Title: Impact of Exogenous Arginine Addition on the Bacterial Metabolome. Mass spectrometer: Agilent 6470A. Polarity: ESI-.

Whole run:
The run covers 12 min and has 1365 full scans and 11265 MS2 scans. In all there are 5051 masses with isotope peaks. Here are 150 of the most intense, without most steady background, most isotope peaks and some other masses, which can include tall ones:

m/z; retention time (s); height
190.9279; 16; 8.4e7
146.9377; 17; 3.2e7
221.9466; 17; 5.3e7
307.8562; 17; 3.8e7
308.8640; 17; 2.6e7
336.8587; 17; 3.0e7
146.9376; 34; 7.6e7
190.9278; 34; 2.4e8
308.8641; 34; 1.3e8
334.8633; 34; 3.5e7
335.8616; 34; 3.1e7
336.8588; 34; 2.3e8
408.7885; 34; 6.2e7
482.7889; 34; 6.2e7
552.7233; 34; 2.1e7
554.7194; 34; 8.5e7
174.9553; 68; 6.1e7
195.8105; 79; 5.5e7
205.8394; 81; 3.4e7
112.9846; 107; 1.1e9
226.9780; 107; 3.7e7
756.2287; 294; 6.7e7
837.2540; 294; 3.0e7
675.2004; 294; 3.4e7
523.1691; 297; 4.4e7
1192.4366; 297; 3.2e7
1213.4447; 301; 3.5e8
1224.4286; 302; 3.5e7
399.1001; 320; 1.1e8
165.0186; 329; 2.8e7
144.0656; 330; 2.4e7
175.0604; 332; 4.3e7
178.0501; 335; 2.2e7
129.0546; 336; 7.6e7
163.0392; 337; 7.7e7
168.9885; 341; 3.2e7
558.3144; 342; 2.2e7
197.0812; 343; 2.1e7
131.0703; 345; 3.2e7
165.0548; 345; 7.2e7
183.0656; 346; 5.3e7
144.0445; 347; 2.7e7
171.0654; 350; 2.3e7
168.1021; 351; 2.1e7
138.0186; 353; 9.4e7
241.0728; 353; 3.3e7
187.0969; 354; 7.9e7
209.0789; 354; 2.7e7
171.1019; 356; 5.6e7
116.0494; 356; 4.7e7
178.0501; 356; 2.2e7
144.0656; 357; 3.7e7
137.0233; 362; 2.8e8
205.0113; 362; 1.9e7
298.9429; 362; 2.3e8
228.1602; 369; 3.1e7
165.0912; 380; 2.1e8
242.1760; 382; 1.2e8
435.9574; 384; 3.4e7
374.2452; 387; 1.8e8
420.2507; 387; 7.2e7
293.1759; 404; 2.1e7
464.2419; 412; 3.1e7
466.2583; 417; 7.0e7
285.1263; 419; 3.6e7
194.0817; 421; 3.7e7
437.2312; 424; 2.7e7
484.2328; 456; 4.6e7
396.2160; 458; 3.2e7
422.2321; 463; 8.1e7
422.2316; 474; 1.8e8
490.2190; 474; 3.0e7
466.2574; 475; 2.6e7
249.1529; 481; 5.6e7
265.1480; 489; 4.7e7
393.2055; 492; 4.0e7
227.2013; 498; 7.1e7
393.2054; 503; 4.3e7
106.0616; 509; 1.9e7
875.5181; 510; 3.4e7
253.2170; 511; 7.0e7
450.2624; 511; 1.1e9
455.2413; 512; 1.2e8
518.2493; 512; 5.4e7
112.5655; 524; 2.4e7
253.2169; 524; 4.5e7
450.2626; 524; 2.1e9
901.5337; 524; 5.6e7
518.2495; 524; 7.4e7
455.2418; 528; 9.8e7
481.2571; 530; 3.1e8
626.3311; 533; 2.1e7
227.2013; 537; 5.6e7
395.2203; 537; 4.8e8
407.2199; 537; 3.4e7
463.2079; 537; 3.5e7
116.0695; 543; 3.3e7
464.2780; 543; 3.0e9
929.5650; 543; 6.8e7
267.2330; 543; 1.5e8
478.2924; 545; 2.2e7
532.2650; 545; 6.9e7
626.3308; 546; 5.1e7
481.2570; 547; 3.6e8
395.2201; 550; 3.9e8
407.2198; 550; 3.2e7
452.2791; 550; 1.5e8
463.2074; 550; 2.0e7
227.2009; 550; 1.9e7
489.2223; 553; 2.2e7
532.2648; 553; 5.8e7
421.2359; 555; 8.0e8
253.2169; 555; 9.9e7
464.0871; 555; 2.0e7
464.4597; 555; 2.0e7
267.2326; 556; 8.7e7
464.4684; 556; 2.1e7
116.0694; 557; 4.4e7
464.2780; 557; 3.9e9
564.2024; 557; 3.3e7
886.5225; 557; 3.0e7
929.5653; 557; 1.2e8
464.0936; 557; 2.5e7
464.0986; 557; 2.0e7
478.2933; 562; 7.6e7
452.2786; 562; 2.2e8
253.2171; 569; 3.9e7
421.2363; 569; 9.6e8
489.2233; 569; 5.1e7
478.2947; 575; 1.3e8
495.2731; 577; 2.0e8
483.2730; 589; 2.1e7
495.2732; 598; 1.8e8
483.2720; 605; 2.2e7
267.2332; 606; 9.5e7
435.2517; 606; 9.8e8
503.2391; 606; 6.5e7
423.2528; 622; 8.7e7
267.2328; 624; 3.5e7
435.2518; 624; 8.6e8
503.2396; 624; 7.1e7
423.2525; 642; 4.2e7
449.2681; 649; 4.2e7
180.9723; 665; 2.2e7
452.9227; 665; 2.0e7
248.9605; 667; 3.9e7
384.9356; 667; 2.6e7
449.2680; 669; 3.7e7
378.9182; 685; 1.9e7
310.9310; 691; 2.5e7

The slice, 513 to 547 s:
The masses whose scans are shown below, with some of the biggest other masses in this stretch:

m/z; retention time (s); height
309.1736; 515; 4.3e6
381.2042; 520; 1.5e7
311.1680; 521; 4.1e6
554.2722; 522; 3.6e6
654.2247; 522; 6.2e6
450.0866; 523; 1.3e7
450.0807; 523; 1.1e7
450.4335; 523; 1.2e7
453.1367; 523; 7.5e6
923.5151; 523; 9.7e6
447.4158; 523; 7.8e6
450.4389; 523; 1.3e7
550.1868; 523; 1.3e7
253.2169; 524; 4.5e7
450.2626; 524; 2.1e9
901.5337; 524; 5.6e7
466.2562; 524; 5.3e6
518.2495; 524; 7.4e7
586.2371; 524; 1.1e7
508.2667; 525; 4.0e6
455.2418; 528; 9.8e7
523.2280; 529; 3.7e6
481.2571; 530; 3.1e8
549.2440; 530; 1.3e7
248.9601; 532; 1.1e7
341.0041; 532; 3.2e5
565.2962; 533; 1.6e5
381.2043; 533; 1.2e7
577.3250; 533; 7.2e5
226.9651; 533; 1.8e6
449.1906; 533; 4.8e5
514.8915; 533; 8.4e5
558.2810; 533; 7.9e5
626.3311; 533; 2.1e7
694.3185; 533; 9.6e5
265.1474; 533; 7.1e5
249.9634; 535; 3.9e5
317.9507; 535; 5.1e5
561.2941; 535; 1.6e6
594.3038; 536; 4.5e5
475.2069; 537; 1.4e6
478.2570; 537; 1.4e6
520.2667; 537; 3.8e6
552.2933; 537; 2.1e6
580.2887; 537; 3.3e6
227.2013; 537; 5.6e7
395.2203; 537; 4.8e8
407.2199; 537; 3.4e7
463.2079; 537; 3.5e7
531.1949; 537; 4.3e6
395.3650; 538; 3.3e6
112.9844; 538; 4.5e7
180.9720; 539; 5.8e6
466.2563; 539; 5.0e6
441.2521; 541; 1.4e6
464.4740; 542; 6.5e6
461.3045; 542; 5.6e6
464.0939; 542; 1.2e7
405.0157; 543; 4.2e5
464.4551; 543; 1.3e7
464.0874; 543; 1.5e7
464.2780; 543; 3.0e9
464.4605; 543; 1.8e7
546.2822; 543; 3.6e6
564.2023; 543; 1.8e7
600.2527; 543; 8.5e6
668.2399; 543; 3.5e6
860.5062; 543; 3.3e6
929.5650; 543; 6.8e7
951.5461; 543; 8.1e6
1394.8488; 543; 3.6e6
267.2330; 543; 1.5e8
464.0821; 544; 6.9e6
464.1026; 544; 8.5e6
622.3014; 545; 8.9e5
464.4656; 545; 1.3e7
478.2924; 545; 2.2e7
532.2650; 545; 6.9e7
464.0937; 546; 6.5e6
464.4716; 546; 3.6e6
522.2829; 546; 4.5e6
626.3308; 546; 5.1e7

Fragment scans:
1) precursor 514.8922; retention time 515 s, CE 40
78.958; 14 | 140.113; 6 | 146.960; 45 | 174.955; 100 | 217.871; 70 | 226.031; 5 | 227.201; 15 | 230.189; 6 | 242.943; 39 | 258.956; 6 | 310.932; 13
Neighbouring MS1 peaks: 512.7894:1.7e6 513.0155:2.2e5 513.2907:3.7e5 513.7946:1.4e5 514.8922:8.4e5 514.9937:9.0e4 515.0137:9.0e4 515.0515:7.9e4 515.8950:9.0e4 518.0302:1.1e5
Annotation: Likely inorganic or metal-containing ion.

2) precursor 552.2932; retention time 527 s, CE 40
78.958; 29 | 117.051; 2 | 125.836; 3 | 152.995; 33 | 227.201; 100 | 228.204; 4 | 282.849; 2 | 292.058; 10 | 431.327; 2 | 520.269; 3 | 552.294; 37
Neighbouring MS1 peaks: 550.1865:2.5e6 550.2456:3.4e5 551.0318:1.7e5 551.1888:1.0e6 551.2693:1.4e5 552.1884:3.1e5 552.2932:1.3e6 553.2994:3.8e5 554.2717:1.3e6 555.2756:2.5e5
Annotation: Ion formula probably C25H47NO10P-.
Peak assignments:
552.294 precursor
227.201 C14H27O2-
152.995 C3H6O5P-
78.958 O3P-

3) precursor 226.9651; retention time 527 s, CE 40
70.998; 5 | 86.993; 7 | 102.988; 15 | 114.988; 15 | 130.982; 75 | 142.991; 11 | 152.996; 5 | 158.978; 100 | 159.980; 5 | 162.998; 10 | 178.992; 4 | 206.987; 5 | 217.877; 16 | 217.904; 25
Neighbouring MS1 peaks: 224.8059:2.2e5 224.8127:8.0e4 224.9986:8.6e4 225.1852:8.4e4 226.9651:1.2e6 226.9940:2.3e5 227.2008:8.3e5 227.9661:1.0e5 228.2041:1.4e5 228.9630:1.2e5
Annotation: Likely inorganic or metal-containing ion. This scan alone may not settle the call.

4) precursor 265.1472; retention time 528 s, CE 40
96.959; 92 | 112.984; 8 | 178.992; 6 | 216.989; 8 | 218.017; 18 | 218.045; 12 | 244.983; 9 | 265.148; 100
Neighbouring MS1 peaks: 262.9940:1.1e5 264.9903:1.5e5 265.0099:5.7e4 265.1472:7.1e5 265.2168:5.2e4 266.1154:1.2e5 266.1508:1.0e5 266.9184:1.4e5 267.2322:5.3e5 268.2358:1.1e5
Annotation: Likely Dodecyl sulfate, CCCCCCCCCCCCOS(=O)(=O)O or a close isomer (C12H26O4S, [M-H]-).
Peak assignments:
265.148 precursor
96.959 HO4S-

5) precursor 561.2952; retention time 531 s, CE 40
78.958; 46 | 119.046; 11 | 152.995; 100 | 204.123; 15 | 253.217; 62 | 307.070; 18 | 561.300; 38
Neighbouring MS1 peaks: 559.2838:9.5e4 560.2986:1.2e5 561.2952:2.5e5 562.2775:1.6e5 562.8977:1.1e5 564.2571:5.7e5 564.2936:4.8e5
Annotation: Likely formula C26H47N2O9P ([M-H]-, ion C26H46N2O9P-).
Peak assignments:
253.217 C16H29O2-
204.123 C9H18NO4-
119.046 C3H7N2O3-
78.958 O3P-

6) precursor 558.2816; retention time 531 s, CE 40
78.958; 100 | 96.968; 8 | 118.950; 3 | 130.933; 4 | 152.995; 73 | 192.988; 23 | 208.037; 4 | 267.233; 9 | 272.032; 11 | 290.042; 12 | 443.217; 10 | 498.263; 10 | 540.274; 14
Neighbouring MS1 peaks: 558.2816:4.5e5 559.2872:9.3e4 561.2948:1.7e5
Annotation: Likely the lipid LPS 19:1 (C25H48NO9P, [M+Na-2H]-). This ion alone may not settle the call.
Peak assignments:
267.233 C17H31O2-
96.968 H2O4P-
78.958 O3P-

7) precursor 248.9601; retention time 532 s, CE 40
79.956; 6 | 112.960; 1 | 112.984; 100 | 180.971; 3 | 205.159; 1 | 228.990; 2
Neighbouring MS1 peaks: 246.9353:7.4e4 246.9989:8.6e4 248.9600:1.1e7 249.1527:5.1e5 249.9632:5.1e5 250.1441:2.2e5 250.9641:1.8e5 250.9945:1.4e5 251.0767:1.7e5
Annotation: Ion formula C10H2O6P-; adduct and structure open. May be an in-source fragment. Much of the strong signal is not assigned to this ion.

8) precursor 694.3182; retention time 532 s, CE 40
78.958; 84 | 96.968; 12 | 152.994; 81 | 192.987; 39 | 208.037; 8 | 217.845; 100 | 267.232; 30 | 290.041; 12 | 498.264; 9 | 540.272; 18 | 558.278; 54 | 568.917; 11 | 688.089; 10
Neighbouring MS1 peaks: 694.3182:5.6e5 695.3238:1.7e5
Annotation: Likely formula C28H54NO12P ([M-H+HCOONa]-, ion C29H54NNaO14P-). This ion alone may not settle the call.
Peak assignments:
498.264 C23H41NNaO9-
267.232 C17H31O2-
192.987 C3H7NaO6P-
96.968 H2O4P-
78.958 O3P-

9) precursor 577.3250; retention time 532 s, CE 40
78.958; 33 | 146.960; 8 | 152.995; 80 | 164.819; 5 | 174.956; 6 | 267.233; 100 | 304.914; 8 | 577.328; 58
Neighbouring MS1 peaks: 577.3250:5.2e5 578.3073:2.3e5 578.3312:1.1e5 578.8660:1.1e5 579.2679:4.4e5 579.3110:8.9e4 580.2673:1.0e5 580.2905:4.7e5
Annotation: Ion formula probably C27H50N2O9P-.
Peak assignments:
577.328 precursor
267.233 C17H31O2-
152.995 C3H6O5P-
146.960 C2N2O4P-
78.958 O3P-

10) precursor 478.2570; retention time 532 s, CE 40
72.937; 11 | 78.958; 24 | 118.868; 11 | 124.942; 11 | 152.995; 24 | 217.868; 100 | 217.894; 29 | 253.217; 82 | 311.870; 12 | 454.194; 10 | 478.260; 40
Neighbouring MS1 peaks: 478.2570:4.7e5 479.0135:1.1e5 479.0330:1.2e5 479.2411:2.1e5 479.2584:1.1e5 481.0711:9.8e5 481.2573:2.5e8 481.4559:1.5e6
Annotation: Ion formula probably C22H41NO8P-. Much of the strong signal is not assigned to this ion.

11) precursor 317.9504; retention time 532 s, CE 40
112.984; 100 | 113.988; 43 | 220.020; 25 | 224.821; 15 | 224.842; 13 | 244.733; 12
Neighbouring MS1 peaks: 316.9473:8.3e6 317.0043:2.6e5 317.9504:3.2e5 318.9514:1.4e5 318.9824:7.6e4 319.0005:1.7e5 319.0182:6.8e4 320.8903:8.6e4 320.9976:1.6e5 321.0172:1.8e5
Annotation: Likely inorganic or metal-containing ion.

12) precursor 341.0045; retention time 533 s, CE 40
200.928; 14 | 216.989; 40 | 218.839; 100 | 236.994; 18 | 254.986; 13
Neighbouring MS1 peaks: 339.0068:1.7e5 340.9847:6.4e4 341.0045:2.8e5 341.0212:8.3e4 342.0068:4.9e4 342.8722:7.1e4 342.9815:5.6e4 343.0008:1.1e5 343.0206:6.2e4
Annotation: Likely inorganic or metal-containing ion.

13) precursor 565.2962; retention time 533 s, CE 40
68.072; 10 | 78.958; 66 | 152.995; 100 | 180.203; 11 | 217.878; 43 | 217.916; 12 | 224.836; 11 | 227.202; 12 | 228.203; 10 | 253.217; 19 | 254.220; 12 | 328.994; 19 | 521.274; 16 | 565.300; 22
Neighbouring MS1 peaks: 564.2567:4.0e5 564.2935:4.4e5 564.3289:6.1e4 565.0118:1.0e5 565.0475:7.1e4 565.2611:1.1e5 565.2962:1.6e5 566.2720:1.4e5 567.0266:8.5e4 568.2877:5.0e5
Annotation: Ion formula C26H47NO10P-; adduct and structure open. Likely class: Glycerophospholipids. The selected precursor is its M+1 isotope peak. The spectrum may be mixed.

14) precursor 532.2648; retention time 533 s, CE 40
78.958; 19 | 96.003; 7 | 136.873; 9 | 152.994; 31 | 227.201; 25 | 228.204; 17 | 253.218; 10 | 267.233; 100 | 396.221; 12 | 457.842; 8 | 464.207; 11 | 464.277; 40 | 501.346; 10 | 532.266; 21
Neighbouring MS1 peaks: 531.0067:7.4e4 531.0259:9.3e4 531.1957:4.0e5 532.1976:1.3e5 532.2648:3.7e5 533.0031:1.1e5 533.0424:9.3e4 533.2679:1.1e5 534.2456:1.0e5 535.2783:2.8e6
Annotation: Ion formula probably C25H43NO9P-. This ion alone may not settle the call.
Peak assignments:
532.266 precursor
464.207 C20H35NO9P- (loss of C5H8)
267.233 C17H31O2-
253.218 C16H29O2-
227.201 C14H27O2-
152.994 C3H6O5P-
78.958 O3P-

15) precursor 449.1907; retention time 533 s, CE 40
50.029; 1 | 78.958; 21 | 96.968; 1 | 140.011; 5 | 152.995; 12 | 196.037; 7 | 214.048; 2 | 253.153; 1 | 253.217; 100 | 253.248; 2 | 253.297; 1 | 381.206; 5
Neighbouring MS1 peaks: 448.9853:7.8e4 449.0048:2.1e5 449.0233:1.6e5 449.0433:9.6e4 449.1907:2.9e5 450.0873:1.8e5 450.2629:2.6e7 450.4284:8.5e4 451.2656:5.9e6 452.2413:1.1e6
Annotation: Likely the lipid LPA 14:0 (C17H35O7P, [M-H+HCOONa]-). This ion alone may not settle the call. The spectrum may be mixed.
Peak assignments:
381.206 C17H34O7P- (loss of CHNaO2)
253.217 C16H29O2-
78.958 O3P-

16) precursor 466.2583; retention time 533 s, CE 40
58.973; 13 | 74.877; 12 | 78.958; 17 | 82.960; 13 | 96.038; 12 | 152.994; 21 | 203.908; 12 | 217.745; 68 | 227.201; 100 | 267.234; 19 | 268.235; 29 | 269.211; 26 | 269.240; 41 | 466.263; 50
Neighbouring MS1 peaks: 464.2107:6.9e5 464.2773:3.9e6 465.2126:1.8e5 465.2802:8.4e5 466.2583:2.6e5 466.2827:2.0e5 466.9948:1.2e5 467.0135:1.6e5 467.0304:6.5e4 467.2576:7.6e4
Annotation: A weak lead: PE 16:0, C21H42NO8P, [M-H]-. This scan alone may not settle the call. The spectrum may be mixed.
Peak assignments:
269.211 C16H29O3-
227.201 C14H27O2-
152.994 C3H6O5P-
78.958 O3P-

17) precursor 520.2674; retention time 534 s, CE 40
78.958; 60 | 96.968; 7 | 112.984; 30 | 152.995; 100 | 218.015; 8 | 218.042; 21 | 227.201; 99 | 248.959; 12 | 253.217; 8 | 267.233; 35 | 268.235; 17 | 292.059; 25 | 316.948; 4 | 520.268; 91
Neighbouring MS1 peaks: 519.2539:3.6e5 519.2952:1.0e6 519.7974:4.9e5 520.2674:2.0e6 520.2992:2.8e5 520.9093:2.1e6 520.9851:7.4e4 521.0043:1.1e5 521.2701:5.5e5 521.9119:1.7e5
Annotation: Ion formula probably C24H43NO9P-. This ion alone may not settle the call. The spectrum may be mixed.
Peak assignments:
520.268 precursor
292.059 C10H15NO7P-
267.233 C17H31O2-
253.217 C16H29O2-
227.201 C14H27O2-
218.042 C4H13NO7P-
152.995 C3H6O5P-
96.968 H2O4P-
78.958 O3P-

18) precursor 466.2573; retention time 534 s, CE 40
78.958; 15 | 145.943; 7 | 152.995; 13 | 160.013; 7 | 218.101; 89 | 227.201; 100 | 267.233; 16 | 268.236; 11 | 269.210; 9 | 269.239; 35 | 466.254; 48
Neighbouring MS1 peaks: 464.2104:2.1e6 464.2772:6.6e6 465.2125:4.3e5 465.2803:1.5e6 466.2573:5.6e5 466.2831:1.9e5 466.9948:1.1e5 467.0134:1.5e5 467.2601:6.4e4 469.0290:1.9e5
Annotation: A weak lead: PE 16:0, C21H42NO8P, [M-H]-.
Peak assignments:
466.254 precursor
269.210 C16H29O3-
267.233 C17H31O2-
227.201 C14H27O2-
218.101 C9H16NO5-
152.995 C3H6O5P-
78.958 O3P-

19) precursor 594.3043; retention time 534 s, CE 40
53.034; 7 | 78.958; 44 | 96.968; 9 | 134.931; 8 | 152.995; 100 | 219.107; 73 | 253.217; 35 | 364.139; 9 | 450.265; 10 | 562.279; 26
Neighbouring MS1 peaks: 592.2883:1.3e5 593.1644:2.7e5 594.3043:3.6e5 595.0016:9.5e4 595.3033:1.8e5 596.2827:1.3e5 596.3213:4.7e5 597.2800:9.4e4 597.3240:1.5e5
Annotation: A weak lead: PS 21:1;O, C27H50NO11P, [M-H]-.
Peak assignments:
562.279 C26H45NO10P- (loss of CH4O)
364.139 C11H27NO10P-
253.217 C16H29O2-
152.995 C3H6O5P-
96.968 H2O4P-
78.958 O3P-

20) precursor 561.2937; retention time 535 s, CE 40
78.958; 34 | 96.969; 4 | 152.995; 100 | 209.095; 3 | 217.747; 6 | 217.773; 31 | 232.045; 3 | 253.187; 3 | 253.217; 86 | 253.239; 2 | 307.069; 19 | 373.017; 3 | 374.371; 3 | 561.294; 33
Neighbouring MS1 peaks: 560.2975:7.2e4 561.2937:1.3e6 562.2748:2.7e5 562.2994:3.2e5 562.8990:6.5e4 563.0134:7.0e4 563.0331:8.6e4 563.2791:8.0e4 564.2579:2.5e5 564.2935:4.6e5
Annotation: Likely formula C26H47N2O9P ([M-H]-, ion C26H46N2O9P-).
Peak assignments:
561.294 precursor
253.217 C16H29O2-
78.958 O3P-

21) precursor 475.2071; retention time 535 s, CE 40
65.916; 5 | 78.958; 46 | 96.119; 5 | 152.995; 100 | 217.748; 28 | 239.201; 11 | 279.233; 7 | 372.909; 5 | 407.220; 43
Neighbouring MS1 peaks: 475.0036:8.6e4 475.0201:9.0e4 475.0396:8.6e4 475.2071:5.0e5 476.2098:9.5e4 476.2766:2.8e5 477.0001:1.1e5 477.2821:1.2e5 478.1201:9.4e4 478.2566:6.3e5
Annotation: A weak lead: LPA 16:1, C19H37O7P, [M-H+HCOONa]-. This ion alone may not settle the call.
Peak assignments:
407.220 C19H36O7P- (loss of CHNaO2)
279.233 C18H31O2-
239.201 C15H27O2-
78.958 O3P-

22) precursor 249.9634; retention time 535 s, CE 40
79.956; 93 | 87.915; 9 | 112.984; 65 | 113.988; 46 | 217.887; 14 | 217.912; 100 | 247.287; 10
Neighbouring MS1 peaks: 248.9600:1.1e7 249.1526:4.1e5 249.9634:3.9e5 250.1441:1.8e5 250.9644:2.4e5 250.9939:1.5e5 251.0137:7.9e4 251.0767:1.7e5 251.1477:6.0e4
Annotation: Likely inorganic or metal-containing ion.

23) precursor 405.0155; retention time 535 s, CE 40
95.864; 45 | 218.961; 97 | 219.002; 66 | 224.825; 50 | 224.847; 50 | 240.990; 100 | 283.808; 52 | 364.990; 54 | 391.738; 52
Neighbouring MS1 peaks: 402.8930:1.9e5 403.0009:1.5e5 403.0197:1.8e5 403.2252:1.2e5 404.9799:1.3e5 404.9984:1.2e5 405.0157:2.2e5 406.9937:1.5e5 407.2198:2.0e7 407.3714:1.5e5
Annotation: Likely inorganic or metal-containing ion. The spectrum may be mixed.

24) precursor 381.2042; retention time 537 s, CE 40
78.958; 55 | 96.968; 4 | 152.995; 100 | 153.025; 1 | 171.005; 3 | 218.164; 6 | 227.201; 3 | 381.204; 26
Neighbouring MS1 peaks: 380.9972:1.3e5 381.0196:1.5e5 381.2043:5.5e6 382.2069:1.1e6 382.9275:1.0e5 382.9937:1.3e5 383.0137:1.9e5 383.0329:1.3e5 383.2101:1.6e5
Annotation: Elutes with scan 15, and the two masses fit one molecule, C17H35O7P, as [M-H+HCOONa]- there and [M-H]- here. Lipid LPA 14:0 (C17H35O7P, [M-H]-); chains and positions are not fixed.
Peak assignments:
381.204 precursor
152.995 C3H6O5P-
96.968 H2O4P-
78.958 O3P-

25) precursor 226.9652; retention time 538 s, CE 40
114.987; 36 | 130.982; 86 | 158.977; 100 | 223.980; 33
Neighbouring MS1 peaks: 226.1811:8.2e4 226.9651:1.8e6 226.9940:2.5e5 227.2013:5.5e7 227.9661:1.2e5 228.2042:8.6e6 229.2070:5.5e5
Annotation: Likely inorganic or metal-containing ion. The spectrum may be mixed.

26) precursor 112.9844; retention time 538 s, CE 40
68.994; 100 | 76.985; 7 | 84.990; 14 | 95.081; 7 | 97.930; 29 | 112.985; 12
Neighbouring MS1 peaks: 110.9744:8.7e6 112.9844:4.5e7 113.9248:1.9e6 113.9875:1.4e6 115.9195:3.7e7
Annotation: Tentatively Trifluoroacetic acid, O=C(O)C(F)(F)F or a related isomer (C2HF3O2, [M-H]-). Likely class: Carboxylic acids and derivatives.
Peak assignments:
112.985 precursor
84.990 CF3O- (loss of CO)
68.994 CF3- (loss of CO2)
Candidates for C2HF3O2 [M-H]-, with the chance of each:
Trifluoroacetic acid, O=C(O)C(F)(F)F 0.48
not listed 0.52

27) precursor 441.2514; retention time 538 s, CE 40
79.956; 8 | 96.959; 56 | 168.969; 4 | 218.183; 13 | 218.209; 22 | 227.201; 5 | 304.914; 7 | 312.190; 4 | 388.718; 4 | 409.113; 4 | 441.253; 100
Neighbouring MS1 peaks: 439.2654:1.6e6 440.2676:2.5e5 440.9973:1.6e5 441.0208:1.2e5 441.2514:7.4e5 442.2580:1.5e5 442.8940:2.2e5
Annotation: Tentatively CCCCCCCCCCCCOCCOCCOCCOCCOS(=O)(=O)O or a related isomer (C20H42O8S, [M-H]-). Likely class: Organic sulfuric acids and derivatives. This scan alone may not settle the call.
Peak assignments:
441.253 precursor
227.201 C14H27O2-
96.959 HO4S-

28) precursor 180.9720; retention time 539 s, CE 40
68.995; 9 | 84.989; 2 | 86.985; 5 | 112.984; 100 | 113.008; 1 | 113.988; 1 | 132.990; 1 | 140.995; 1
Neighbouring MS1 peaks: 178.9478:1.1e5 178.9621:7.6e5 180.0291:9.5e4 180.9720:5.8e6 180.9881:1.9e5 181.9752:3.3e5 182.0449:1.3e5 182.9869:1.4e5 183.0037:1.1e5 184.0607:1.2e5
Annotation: Likely inorganic or metal-containing ion.

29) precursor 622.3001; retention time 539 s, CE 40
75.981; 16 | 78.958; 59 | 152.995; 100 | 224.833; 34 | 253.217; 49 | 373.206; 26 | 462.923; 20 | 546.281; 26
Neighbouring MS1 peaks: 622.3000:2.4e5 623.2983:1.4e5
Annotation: Likely the lipid PS 22:2;O2 (C28H50NO12P, [M-H]-).
Peak assignments:
546.281 C26H45NO9P- (loss of C2H4O3)
253.217 C16H29O2-
152.995 C3H6O5P-
78.958 O3P-

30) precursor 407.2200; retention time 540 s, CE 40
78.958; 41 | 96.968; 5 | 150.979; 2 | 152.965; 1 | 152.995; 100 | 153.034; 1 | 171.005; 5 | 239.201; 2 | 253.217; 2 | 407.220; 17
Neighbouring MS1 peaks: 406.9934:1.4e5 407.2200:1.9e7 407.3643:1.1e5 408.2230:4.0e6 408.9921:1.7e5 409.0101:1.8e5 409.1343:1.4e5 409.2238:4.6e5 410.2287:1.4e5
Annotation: Appears at about the same time as scan 21, and the two masses fit one molecule, C19H37O7P, as [M-H+HCOONa]- there and [M-H]- here. Lipid LPA 16:1 (C19H37O7P, [M-H]-); chains and positions are not fixed.
Peak assignments:
407.220 precursor
171.005 C3H8O6P-
152.995 C3H6O5P-
96.968 H2O4P-
78.958 O3P-

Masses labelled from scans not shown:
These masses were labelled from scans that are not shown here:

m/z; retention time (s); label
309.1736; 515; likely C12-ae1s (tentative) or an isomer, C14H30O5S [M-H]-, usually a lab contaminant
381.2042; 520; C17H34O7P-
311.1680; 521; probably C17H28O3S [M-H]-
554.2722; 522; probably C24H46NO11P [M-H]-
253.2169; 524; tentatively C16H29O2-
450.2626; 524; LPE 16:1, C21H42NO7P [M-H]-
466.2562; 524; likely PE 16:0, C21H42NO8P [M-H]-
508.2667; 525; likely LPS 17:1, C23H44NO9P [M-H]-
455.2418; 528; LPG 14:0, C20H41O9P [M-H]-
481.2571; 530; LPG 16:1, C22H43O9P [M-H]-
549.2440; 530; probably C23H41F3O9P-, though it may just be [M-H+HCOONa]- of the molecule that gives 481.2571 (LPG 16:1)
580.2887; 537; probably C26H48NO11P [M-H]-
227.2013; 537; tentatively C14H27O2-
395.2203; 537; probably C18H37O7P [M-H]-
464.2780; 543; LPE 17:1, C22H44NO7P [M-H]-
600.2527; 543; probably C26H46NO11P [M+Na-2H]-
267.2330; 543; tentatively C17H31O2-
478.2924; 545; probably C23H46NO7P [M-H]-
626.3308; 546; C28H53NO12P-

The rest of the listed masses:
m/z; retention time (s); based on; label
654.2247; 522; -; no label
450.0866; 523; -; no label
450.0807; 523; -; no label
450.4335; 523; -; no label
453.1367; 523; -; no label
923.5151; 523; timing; probably [2M+Na-2H]- of the molecule that gives 450.2626 (LPE 16:1)
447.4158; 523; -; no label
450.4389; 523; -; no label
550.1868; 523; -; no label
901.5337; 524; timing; probably [2M-H]- of the molecule that gives 450.2626 (LPE 16:1)
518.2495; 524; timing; probably [M-H+HCOONa]- of the molecule that gives 450.2626 (LPE 16:1)
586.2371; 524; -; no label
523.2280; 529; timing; probably [M-H+HCOONa]- of the molecule that gives 455.2418 (LPG 14:0)
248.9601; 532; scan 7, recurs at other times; probably C10H2O6P- (the spectrum may be mixed) (perhaps background, or a peak's tail)
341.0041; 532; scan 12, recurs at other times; probably an inorganic or metal-containing ion (perhaps background, or a peak's tail)
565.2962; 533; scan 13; perhaps an isotope peak of C26H47NO10P-
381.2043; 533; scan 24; LPA 14:0, C17H35O7P [M-H]-
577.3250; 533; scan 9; tentatively C27H50N2O9P-
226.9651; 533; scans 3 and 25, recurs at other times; probably an inorganic or metal-containing ion (perhaps background, or a peak's tail)
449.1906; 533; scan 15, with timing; probably [M-H+HCOONa]- of the molecule that gives 381.2043 (LPA 14:0)
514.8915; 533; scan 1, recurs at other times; probably an inorganic or metal-containing ion (perhaps background, or a peak's tail)
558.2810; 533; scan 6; likely LPS 19:1, C25H48NO9P [M+Na-2H]-
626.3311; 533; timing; probably [M-H]- of the molecule that gives 694.3185 (C28H54NO12P)
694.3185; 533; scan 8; probably C28H54NO12P [M-H+HCOONa]-
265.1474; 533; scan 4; likely Dodecyl sulfate or an isomer, C12H26O4S [M-H]-, usually a lab contaminant
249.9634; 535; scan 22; probably an inorganic or metal-containing ion
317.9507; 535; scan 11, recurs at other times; probably an inorganic or metal-containing ion (perhaps background, or a peak's tail)
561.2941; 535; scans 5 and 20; probably C26H47N2O9P [M-H]-
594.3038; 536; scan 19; tentatively PS 21:1;O, C27H50NO11P [M-H]-
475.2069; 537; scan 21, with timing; probably [M-H+HCOONa]- of the molecule that gives 407.2199 (LPA 16:1)
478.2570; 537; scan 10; tentatively C22H41NO8P- (the spectrum may be mixed)
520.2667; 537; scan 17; tentatively C24H43NO9P- (the spectrum may be mixed)
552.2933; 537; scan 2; tentatively C25H47NO10P-
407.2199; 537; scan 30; LPA 16:1, C19H37O7P [M-H]-
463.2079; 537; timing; probably [M-H+HCOONa]- of the molecule that gives 395.2203 (C18H37O7P)
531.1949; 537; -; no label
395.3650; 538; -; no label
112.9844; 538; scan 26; tentatively Trifluoroacetic acid or an isomer, C2HF3O2 [M-H]-, usually a lab contaminant
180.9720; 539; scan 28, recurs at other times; probably an inorganic or metal-containing ion (perhaps background, or a peak's tail)
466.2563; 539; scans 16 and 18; tentatively PE 16:0, C21H42NO8P [M-H]- (the spectrum may be mixed)
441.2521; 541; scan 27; tentatively CCCCCCCCCCCCOCCOCCOCCOCCOS(=O)(=O)O or an isomer, C20H42O8S [M-H]-, usually a lab contaminant
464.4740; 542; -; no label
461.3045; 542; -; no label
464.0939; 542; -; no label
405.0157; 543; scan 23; probably an inorganic or metal-containing ion
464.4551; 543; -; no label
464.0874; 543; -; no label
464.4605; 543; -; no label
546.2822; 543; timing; probably [M-H+CH3COONa]- of the molecule that gives 464.2780 (LPE 17:1)
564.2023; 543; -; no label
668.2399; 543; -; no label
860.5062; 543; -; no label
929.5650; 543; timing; probably [2M-H]- of the molecule that gives 464.2780 (LPE 17:1)
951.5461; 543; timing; probably [2M+Na-2H]- of the molecule that gives 464.2780 (LPE 17:1)
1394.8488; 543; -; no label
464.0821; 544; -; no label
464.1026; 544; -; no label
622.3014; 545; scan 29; likely PS 22:2;O2, C28H50NO12P [M-H]-
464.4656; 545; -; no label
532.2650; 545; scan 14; tentatively C25H43NO9P-
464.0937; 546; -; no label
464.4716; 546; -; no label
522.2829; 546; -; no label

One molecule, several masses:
- At 524 s, 4 masses probably come from one molecule, LPE 16:1 (C21H42NO7P): 450.2626 [M-H]-, 518.2495 [M-H+HCOONa]-, 901.5337 [2M-H]- and 923.5151 [2M+Na-2H]-.
- At 528 s, 2 masses probably come from one molecule, LPG 14:0 (C20H41O9P): 455.2418 [M-H]- and 523.2280 [M-H+HCOONa]-.
- At 533 s, 2 masses probably come from one molecule, LPA 14:0 (C17H35O7P): 381.2043 [M-H]- and 449.1906 [M-H+HCOONa]-.
- At 533 s, 2 masses probably come from one molecule, C28H54NO12P: 694.3185 [M-H+HCOONa]- and 626.3311 [M-H]-.
- At 537 s, 2 masses probably come from one molecule, LPA 16:1 (C19H37O7P): 407.2199 [M-H]- and 475.2069 [M-H+HCOONa]-.
- At 537 s, 2 masses probably come from one molecule, C18H37O7P: 395.2203 [M-H]- and 463.2079 [M-H+HCOONa]-.
- At 543 s, 4 masses probably come from one molecule, LPE 17:1 (C22H44NO7P): 464.2780 [M-H]-, 546.2822 [M-H+CH3COONa]-, 929.5650 [2M-H]- and 951.5461 [2M+Na-2H]-.